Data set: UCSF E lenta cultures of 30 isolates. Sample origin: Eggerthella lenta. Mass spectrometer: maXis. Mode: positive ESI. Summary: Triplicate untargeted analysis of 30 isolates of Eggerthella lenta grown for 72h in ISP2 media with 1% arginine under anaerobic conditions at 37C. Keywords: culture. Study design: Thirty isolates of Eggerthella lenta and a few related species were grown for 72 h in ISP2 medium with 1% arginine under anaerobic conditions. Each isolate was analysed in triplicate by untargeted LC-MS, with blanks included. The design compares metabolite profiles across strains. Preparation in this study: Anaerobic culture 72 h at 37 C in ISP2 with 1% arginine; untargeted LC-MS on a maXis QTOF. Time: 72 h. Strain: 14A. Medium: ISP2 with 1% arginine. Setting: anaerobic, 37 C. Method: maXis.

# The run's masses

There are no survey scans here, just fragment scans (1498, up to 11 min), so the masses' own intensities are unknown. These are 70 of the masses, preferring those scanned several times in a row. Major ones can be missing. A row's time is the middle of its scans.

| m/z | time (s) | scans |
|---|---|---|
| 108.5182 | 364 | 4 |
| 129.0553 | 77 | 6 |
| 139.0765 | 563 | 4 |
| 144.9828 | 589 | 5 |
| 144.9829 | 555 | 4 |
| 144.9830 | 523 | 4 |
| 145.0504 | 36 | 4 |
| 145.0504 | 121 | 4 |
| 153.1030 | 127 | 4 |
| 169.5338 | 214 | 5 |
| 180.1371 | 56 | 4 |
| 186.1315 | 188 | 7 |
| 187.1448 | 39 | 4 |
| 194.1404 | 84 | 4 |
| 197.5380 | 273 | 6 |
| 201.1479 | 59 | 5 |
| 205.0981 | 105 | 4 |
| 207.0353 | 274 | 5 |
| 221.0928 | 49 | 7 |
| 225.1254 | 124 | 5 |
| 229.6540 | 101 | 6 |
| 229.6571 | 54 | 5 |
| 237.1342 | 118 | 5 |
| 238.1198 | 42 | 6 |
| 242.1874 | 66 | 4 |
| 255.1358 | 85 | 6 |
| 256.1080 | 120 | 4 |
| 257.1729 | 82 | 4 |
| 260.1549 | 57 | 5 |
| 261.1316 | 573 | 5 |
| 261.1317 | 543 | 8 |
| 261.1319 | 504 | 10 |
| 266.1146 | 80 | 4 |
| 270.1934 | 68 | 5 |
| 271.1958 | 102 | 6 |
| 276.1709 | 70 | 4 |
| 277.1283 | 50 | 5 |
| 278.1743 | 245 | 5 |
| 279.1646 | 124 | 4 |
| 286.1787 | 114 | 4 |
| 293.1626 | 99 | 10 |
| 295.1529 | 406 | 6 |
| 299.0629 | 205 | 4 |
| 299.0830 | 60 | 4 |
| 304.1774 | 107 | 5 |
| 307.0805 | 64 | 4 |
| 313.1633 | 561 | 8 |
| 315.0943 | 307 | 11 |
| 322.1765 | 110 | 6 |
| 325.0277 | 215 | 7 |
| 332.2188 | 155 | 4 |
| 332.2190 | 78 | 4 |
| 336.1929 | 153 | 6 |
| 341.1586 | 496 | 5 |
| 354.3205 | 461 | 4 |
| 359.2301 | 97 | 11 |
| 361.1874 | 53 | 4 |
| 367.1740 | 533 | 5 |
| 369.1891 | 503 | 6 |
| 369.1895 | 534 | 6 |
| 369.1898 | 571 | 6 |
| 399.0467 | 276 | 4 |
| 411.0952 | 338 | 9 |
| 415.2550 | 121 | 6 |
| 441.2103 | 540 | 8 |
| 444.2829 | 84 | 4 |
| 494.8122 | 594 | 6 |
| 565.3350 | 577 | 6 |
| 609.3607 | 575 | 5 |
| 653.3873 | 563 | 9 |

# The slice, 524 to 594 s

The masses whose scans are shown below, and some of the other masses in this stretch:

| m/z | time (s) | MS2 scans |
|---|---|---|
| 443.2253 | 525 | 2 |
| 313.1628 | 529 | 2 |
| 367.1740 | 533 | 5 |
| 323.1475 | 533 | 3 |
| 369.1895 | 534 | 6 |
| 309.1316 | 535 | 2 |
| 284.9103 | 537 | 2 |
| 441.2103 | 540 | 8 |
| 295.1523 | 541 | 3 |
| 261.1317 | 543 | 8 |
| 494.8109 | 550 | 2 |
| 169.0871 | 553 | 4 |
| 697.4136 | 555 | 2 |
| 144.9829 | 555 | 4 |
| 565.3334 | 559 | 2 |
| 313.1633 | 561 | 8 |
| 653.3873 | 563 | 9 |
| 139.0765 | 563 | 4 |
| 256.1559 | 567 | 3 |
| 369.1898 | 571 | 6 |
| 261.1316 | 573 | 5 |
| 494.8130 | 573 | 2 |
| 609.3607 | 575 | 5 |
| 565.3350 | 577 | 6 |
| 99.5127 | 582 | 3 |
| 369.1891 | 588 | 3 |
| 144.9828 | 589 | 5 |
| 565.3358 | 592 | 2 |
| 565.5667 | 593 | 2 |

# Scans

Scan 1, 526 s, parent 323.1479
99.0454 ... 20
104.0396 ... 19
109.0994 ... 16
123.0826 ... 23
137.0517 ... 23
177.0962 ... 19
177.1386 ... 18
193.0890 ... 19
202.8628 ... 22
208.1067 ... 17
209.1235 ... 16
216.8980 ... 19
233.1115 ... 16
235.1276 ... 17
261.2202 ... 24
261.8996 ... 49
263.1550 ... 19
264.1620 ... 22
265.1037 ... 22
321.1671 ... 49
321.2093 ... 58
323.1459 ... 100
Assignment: Ion formula probably C15H24NaO6+. The call may need more than this one scan. Much of the strong signal is not assigned to this ion.

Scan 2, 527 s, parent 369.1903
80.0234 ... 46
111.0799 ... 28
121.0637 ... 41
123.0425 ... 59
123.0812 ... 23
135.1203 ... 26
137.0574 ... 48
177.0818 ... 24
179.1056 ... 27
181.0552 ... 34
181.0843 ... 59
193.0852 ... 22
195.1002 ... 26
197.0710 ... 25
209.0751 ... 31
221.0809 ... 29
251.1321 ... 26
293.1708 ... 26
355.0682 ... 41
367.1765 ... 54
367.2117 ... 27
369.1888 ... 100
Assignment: Ion formula probably C19H29O7+. The call may need more than this one scan. Much of the strong signal is not assigned to this ion.

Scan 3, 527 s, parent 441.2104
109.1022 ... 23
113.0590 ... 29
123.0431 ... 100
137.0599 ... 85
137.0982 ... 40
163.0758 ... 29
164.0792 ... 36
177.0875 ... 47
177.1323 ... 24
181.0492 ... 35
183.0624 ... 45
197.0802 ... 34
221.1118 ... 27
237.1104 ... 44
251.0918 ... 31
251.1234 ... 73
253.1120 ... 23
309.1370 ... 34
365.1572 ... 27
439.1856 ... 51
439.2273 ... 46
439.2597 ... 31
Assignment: Small ions: 109.1022 C8H13+.

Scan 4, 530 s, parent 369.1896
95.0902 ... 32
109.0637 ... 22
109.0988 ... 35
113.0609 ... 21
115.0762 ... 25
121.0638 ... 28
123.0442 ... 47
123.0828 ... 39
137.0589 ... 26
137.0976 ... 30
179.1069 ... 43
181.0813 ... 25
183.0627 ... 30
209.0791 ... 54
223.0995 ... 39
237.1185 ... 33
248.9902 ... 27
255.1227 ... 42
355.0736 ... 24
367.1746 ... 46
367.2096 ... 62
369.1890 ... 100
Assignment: Ion formula probably C19H29O7+. The call may need more than this one scan.

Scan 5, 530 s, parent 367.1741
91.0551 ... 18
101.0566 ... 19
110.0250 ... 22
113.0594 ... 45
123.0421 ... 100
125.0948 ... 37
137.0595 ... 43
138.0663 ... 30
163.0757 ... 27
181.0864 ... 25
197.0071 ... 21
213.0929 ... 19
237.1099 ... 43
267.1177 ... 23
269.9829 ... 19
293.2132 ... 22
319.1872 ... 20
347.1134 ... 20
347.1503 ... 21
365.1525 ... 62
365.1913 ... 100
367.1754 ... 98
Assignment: Ion formula probably C17H28NaO7+. The call may need more than this one scan.

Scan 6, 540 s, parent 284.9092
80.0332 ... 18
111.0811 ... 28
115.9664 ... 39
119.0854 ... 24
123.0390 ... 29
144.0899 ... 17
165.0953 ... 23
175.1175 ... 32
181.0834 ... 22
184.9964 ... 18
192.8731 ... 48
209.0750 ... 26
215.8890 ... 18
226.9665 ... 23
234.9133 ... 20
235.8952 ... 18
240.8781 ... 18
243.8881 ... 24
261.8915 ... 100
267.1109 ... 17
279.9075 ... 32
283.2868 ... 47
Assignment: Unknown.

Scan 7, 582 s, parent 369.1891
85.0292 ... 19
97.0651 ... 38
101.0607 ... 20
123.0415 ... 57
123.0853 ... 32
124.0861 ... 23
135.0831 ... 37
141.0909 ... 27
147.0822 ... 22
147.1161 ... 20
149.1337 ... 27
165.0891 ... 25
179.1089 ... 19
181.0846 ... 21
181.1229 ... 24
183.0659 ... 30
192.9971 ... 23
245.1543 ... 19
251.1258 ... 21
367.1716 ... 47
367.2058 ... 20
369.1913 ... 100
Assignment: Tentative formulas, best first: C17H30NaO7+ 0.08. Small ions: 149.1337 C11H17+, 101.0607 C5H9O2+, 85.0292 C4H5O2+.

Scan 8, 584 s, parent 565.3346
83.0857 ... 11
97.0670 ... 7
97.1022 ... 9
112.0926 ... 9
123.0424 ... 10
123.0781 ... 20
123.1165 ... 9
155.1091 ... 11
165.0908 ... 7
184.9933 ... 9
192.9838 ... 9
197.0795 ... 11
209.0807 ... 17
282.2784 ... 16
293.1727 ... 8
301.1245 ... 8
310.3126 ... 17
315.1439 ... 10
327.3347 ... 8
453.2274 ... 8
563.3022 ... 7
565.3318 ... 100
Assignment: Small ions: 123.1165 C9H15+, 97.1022 C7H13+, 83.0857 C6H11+.

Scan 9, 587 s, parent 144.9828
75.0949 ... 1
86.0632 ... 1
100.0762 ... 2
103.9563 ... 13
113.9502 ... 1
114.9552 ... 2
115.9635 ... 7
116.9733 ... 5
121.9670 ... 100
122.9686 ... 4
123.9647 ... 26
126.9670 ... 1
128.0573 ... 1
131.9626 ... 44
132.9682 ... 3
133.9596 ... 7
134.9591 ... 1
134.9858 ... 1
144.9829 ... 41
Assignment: Likely inorganic or metal-containing ion. Estimated probability 0.80.

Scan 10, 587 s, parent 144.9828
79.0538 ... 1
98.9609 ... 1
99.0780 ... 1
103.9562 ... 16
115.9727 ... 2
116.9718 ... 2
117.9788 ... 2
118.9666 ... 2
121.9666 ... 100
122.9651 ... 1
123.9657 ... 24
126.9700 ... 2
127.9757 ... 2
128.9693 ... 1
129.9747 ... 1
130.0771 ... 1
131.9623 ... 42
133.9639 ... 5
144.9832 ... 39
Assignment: Likely inorganic or metal-containing ion. Estimated probability 0.80.

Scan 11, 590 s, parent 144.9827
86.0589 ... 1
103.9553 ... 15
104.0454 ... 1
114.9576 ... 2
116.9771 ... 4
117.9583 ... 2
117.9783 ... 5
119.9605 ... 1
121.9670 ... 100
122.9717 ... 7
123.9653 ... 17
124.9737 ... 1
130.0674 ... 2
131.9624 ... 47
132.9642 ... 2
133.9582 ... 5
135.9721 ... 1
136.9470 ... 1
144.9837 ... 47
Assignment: Likely inorganic or metal-containing ion. Estimated probability 0.80.

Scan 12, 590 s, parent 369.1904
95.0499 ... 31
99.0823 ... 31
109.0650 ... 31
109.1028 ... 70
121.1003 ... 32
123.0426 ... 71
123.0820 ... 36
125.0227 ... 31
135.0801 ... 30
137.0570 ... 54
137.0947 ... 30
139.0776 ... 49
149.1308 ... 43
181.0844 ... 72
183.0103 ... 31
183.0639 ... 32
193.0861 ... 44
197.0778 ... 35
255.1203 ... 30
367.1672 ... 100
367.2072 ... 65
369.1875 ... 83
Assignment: Small ions: 95.0499 C6H7O+.

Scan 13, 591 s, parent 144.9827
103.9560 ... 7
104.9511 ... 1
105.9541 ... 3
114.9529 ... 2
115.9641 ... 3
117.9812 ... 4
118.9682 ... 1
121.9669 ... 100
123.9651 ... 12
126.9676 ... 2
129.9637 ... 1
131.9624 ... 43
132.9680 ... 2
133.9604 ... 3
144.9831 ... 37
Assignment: Likely inorganic or metal-containing ion. Estimated probability 0.80.

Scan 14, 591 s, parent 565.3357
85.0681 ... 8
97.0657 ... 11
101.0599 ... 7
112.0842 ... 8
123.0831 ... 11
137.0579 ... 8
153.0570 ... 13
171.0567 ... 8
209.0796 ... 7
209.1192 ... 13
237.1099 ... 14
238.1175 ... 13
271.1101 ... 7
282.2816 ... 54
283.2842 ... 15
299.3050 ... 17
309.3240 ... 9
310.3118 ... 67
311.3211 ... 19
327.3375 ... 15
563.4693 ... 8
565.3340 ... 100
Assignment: Small ions: 97.0657 C6H9O+.

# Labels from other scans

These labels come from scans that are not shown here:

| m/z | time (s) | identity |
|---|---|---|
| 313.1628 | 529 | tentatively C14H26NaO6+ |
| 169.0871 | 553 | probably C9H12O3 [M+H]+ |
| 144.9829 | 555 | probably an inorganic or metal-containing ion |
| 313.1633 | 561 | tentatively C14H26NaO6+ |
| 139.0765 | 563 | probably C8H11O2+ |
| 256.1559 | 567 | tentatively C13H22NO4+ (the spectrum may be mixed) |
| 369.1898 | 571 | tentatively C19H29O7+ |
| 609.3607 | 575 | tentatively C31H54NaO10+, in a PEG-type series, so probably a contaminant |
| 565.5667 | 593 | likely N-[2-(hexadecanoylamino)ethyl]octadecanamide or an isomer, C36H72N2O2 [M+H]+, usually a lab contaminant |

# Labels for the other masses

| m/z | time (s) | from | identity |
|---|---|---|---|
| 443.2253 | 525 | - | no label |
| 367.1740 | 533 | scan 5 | tentatively C17H28NaO7+ |
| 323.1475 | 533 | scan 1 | tentatively C15H24NaO6+ (the spectrum may be mixed) |
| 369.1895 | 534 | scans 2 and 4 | tentatively C19H29O7+ (the spectrum may be mixed) |
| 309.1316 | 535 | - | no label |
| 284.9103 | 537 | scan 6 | no label |
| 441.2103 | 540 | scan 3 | no label |
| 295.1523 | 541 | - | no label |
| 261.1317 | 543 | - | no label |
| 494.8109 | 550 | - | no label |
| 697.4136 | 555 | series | probably a PEG-type polymer or detergent, one of a series with steps of C2H4O |
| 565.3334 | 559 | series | probably a PEG-type polymer or detergent, one of a series with steps of C2H4O |
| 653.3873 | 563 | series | probably a PEG-type polymer or detergent, one of a series with steps of C2H4O |
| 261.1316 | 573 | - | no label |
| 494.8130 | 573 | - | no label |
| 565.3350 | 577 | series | probably a PEG-type polymer or detergent, one of a series with steps of C2H4O |
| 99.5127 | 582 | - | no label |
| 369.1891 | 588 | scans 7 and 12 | no label |
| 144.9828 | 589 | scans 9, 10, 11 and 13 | probably an inorganic or metal-containing ion |
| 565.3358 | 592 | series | probably a PEG-type polymer or detergent, one of a series with steps of C2H4O |